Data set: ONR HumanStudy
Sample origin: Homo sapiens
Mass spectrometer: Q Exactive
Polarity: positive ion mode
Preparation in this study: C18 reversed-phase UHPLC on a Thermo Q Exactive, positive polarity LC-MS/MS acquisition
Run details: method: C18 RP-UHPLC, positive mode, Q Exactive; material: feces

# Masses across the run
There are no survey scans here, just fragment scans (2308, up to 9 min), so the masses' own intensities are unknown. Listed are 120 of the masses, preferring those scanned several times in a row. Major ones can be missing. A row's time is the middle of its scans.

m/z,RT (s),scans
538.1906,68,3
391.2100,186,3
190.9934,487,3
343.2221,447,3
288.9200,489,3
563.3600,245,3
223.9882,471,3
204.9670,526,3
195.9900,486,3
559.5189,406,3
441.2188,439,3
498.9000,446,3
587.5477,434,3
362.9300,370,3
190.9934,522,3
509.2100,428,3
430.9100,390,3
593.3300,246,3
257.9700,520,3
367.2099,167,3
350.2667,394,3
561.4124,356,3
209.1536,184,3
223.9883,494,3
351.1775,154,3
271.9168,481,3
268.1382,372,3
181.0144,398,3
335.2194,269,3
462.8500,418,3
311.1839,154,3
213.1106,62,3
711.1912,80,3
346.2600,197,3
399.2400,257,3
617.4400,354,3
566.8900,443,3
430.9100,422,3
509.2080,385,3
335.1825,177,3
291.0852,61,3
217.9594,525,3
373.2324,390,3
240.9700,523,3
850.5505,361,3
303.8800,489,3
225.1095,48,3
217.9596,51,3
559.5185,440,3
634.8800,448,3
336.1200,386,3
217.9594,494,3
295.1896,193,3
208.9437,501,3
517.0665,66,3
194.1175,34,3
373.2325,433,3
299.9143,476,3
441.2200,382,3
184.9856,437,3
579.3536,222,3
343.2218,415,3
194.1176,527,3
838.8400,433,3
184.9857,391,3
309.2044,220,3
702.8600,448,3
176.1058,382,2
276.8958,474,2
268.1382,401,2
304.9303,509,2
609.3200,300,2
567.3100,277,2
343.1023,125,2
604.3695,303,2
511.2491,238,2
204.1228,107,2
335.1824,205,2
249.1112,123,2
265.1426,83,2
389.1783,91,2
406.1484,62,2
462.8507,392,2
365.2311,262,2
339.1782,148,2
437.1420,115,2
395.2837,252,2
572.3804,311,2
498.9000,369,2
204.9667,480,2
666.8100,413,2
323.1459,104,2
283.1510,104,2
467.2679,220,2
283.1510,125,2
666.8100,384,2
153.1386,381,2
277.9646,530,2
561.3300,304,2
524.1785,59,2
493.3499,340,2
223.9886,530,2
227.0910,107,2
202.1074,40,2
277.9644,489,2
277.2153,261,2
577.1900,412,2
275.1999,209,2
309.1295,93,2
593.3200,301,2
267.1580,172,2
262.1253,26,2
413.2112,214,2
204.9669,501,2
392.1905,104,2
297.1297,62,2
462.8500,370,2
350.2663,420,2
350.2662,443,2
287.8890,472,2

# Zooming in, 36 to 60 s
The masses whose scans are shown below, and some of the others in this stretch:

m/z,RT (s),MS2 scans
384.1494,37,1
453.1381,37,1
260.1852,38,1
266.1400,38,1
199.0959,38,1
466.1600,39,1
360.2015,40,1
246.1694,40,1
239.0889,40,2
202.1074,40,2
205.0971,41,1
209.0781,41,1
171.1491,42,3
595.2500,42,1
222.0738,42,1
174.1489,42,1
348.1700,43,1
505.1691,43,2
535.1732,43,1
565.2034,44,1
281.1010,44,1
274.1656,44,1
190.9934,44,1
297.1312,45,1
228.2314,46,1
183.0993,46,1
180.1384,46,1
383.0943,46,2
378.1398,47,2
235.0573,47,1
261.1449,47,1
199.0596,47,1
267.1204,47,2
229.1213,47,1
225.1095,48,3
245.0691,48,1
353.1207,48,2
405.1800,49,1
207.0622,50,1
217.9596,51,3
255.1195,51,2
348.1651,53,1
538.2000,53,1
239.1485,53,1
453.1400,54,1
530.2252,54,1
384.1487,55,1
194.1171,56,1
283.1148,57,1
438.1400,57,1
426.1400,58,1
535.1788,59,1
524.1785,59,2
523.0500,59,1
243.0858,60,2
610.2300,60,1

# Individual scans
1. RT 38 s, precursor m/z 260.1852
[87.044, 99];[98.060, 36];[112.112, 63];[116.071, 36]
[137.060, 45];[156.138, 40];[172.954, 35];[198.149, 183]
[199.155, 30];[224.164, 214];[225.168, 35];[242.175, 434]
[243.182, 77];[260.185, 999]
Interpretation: The ion is C13H26NO4+.
Fragment ions:
- 87.044: C4H7O2+
- 98.060: C5H8NO+
- 112.112: C7H14N+
- 116.071: C5H10NO2+
- 137.060: C8H9O2+
- 156.138: C9H18NO+
- 198.149: C11H20NO2+ loss of C2H6O2
- 224.164: C13H22NO2+ loss of 2 H2O
- 242.175: C13H24NO3+ loss of H2O
- 260.185: precursor

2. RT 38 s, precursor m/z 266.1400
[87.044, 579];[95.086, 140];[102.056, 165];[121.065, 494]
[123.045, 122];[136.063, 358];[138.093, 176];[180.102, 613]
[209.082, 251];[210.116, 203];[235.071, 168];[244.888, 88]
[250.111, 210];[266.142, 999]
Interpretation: Small ions: 123.045 C7H7O2+, 102.056 C4H8NO2+, 95.086 C7H11+, 87.044 C4H7O2+. Candidate ion formulas, none certain: C14H20NO4+, score 0.18. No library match.

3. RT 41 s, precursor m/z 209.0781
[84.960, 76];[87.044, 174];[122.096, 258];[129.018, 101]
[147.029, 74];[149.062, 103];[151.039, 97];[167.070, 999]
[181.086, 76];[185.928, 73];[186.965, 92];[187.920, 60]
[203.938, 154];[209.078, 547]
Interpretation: Ion formula probably C9H14NaO4+. This ion alone may not settle the call.
Fragment ions:
- 87.044: C4H7O2+
- 129.018: C5H5O4+ loss of C4H9Na
- 167.070: C9H11O3+
- 209.078: precursor

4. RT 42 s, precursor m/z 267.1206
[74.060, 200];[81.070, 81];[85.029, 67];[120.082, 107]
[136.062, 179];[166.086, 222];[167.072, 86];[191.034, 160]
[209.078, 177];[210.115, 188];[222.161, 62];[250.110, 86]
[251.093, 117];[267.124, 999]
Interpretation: Small ions: 85.029 C4H5O2+, 81.070 C6H9+, 74.060 C3H8NO+. No formula scored well. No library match.

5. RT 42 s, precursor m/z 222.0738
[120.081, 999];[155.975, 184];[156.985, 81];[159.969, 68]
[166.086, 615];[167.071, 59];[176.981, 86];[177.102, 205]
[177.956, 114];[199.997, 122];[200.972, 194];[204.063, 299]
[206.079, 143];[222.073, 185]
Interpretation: Ion formula probably C9H13NNaO4+.
Fragment ions:
- 120.081: C8H10N+
- 167.071: C9H11O3+ loss of H2NNaO
- 204.063: C9H11NNaO3+ loss of H2O
- 222.073: precursor

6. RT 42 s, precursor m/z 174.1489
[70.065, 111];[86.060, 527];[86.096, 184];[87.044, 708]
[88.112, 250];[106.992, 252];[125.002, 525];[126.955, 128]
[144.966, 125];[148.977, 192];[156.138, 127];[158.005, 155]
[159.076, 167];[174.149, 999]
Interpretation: Ion C9H20NO2+, likely [M+H]+ of C9H19NO2; structure open.

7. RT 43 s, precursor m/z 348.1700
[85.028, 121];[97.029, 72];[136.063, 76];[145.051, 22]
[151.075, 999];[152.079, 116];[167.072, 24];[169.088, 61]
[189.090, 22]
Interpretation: Small ions: 97.029 C5H5O2+, 85.028 C4H5O2+. No formula scored well. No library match.

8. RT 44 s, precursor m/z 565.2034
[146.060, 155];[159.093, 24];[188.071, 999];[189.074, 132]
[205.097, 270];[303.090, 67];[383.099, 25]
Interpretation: Candidate ion formulas, none certain: C26H33N2O12+, score 0.10. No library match.

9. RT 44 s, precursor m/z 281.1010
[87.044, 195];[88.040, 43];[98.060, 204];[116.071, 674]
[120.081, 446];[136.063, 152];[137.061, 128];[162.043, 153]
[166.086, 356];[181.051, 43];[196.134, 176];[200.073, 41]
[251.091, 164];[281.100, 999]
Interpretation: Precursor loses CH2O to 251.091. Small ions: 120.081 C8H10N+, 116.071 C5H10NO2+, 88.040 C3H6NO2+, 87.044 C4H7O2+. No formula scored well. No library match.

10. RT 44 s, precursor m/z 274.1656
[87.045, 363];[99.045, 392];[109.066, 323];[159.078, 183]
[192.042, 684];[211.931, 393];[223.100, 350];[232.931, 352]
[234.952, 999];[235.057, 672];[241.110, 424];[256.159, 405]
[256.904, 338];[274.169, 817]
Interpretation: Small ions: 99.045 C5H7O2+, 87.045 C4H7O2+. No formula scored well. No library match.

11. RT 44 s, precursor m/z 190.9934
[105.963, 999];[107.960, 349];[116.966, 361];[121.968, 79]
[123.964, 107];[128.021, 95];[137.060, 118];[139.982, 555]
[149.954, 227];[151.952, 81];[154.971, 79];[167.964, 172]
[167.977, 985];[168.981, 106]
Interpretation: Likely inorganic or metal-containing ion.

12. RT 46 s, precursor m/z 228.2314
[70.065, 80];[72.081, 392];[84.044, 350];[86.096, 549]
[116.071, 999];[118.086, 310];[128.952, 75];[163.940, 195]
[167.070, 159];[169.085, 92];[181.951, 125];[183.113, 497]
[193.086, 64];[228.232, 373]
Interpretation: Ion formula probably C14H30NO+. This scan alone may not settle the call. Some main peaks are unassigned, so the spectrum may be mixed.

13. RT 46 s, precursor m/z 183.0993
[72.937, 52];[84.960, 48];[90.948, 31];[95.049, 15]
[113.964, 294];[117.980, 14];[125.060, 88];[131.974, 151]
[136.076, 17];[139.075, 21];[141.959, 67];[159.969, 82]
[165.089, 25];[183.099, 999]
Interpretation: Ion formula probably C6H11N6O+. This scan alone may not settle the call.

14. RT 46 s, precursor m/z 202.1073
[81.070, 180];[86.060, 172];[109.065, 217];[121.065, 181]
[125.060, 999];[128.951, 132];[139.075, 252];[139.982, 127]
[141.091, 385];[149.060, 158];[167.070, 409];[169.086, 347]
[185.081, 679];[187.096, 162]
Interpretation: The ion is C9H16NO4+.
Fragment ions:
- 81.070: C6H9+
- 109.065: C7H9O+ loss of C2H7NO3
- 121.065: C8H9O+
- 125.060: C7H9O2+ loss of C2H7NO2
- 139.075: C8H11O2+ loss of CH5NO2
- 141.091: C8H13O2+ loss of CH3NO2
- 149.060: C9H9O2+ loss of 2 H2O + NH3
- 167.070: C9H11O3+ loss of H2O + NH3
- 185.081: C9H13O4+ loss of NH3

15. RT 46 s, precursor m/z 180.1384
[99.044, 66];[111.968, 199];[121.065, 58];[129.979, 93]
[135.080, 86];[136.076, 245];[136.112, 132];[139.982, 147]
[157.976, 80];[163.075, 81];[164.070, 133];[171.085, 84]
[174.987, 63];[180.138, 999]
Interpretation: Ion formula probably C11H18NO+.

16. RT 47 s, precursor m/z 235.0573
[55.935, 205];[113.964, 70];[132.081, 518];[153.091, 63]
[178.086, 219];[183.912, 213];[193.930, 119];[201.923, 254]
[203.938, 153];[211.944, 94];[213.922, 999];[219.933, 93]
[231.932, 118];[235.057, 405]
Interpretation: Likely inorganic or metal-containing ion. This scan alone may not settle the call.

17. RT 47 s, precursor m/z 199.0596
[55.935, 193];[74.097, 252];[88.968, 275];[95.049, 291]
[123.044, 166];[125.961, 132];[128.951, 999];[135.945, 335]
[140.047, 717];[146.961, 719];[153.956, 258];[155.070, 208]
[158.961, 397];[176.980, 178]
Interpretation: Ion C9H11O5+, likely [M+H]+ of C9H10O5; structure open. Some main peaks are unassigned, so the spectrum may be mixed.

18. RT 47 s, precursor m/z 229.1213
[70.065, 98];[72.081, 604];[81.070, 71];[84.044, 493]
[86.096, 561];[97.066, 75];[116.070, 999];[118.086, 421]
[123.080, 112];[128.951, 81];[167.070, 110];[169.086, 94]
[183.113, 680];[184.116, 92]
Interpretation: Small ions: 97.066 C6H9O+, 86.096 C5H12N+, 81.070 C6H9+, 72.081 C4H10N+, 70.065 C4H8N+. No formula scored well. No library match.

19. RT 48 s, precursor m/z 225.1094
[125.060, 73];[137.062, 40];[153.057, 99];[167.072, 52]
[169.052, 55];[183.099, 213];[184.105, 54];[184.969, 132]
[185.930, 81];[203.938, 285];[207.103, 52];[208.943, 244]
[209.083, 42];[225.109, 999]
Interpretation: Ion formula probably C10H18NaO4+. This scan alone may not settle the call.

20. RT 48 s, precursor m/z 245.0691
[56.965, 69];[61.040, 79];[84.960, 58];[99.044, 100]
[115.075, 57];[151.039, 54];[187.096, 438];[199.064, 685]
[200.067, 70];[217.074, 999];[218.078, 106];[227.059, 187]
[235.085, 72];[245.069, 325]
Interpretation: Precursor loses H2O to 227.059, CO to 217.074, CH2O2 to 199.064. No formula scored well. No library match.

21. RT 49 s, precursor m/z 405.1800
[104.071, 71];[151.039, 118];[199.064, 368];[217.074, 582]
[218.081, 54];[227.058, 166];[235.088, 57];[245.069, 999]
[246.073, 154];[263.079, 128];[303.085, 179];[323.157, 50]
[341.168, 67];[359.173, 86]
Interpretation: Small ions: 104.071 C4H10NO2+. Candidate ion formulas, none certain: C16H29N4O6S+, score 0.12. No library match.

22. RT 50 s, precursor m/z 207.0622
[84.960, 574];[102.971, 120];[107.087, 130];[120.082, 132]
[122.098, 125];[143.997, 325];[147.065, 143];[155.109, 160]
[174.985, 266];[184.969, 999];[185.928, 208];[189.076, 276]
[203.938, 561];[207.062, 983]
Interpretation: Small ions: 107.087 C8H11+. No formula scored well. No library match.

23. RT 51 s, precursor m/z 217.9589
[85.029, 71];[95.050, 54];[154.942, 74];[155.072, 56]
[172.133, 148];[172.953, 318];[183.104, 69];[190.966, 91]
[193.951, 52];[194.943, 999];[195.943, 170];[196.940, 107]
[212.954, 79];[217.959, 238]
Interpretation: Probably not a sample metabolite as such: iron adduct ion, FeC8H6N2S+.

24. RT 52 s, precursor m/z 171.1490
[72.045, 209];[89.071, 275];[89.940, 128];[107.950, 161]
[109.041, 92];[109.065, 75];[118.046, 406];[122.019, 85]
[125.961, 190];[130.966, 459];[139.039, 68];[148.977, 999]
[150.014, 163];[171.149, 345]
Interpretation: Ion formula probably C9H19N2O+. This scan alone may not settle the call. Some main peaks are unassigned, so the spectrum may be mixed.

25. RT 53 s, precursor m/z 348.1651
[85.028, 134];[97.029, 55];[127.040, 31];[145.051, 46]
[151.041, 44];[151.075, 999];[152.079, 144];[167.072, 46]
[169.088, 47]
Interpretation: [M+NH4]+ of C15H22O8; probably COc1cc(CCO)ccc1OC1OC(CO)C(O)C(O)C1O or a near isomer.
Candidates for C15H22O8 [M+NH4]+, with the chance of each:
- 12% COc1cc(CCO)ccc1OC1OC(CO)C(O)C(O)C1O
- 8% COc1cc(CCOC2OC(CO)C(O)C(O)C2O)ccc1O
- 3% COc1ccc(CCO)cc1OC1OC(CO)C(O)C(O)C1O (in silico)
- 77% not listed
Fragment ions:
- 85.028: C4H5O2+
- 97.029: C5H5O2+
- 151.075: C9H11O2+

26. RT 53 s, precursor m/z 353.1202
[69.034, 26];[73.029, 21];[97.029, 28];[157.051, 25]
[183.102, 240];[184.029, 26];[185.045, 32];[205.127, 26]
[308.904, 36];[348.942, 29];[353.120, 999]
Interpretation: Elutes with scan 25, and the two masses fit one molecule, C15H22O8, as [M+NH4]+ there and [M+Na]+ here. [M+Na]+ of C15H22O8; probably COc1cc(CCO)ccc1OC1OC(CO)C(O)C(O)C1O or a near isomer. This ion alone may not settle the call.
Fragment ions:
- 69.034: C4H5O+
- 73.029: C3H5O2+
- 97.029: C5H5O2+
- 183.102: C10H15O3+
- 185.045: C8H9O5+
- 353.120: precursor

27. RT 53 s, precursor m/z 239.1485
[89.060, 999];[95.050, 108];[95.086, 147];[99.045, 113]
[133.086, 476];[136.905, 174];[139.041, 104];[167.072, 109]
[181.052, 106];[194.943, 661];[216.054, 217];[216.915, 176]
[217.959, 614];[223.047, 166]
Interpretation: [M+H]+ of C10H22O6; best candidate, uncertain: pentaethylene glycol, OCCOCCOCCOCCOCCO. Some main peaks are unassigned, so the spectrum may be mixed.

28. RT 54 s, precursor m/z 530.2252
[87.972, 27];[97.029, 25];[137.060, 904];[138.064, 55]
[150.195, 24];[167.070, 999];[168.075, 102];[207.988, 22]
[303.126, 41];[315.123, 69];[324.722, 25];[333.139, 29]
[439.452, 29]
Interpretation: Ion C24H36NO12+, likely [M+NH4]+ of C24H32O12; structure open.
Fragment ions:
- 137.060: C8H9O2+
- 167.070: C9H11O3+
- 303.126: C10H23O10+

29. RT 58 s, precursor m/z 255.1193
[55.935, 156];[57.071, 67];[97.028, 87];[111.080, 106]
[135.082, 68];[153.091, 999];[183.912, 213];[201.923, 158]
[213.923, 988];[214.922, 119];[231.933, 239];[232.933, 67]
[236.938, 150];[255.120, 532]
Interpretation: Small ions: 57.071 C4H9+. No formula scored well. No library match.

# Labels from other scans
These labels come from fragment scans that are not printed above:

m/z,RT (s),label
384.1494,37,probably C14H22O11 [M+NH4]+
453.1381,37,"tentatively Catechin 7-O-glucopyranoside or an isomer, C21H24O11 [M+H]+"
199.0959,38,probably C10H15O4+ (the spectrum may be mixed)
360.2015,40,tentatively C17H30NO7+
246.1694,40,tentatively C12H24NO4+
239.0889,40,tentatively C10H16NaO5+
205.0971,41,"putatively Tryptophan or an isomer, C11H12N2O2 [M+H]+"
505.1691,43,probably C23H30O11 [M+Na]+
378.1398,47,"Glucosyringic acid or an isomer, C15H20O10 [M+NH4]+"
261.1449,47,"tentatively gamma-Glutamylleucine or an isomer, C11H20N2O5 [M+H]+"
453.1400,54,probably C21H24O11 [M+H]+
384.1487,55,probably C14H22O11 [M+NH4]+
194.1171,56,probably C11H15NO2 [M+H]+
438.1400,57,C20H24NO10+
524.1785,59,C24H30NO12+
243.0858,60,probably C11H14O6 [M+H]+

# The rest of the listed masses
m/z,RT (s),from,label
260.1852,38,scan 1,C13H26NO4+
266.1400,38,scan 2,unassigned
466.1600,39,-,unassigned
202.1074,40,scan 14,C9H16NO4+
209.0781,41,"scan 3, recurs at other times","tentatively C9H14NaO4+ (perhaps background, or a peak's tail)"
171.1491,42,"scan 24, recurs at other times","tentatively C9H19N2O+ (the spectrum may be mixed) (perhaps background, or a peak's tail)"
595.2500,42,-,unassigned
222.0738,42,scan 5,tentatively C9H13NNaO4+
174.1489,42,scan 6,probably C9H19NO2 [M+H]+
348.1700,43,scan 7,unassigned
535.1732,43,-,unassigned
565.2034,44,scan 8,unassigned
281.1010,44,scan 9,unassigned
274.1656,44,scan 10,unassigned
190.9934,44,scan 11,probably an inorganic or metal-containing ion
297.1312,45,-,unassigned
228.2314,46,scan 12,tentatively C14H30NO+ (the spectrum may be mixed)
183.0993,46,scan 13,tentatively C6H11N6O+
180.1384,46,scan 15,tentatively C11H18NO+
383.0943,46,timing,probably [M+Na]+ of the molecule that gives 378.1398 (Glucosyringic acid or an isomer)
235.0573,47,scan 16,probably an inorganic or metal-containing ion
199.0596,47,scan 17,probably C9H10O5 [M+H]+ (the spectrum may be mixed)
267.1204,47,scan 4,unassigned
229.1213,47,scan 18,unassigned
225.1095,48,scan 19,tentatively C10H18NaO4+
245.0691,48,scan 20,unassigned
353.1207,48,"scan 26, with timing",probably [M+Na]+ of the molecule that gives 348.1651 (likely COc1cc(CCO)ccc1OC1OC(CO)C(O)C(O)C1O or an isomer)
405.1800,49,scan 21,unassigned
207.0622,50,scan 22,unassigned
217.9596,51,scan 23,probably an iron adduct ion
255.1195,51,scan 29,unassigned
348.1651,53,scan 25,"likely COc1cc(CCO)ccc1OC1OC(CO)C(O)C(O)C1O or an isomer, C15H22O8 [M+NH4]+"
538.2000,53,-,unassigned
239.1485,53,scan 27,"tentatively pentaethylene glycol, C10H22O6 [M+H]+ (the spectrum may be mixed), usually a lab contaminant"
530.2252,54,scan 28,probably C24H32O12 [M+NH4]+
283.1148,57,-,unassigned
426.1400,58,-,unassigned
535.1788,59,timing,probably [M+Na]+ of the molecule that gives 530.2252 (C24H32O12)
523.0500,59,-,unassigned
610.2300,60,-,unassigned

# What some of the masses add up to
- At 47 s, 2 masses probably come from one molecule, Glucosyringic acid or an isomer (C15H20O10): 378.1398 [M+NH4]+ and 383.0943 [M+Na]+.
- At 53 s, 2 masses probably come from one molecule, likely COc1cc(CCO)ccc1OC1OC(CO)C(O)C(O)C1O or an isomer (C15H22O8): 348.1651 [M+NH4]+ and 353.1207 [M+Na]+.
- At 54 s, 2 masses probably come from one molecule, C24H32O12: 530.2252 [M+NH4]+ and 535.1788 [M+Na]+.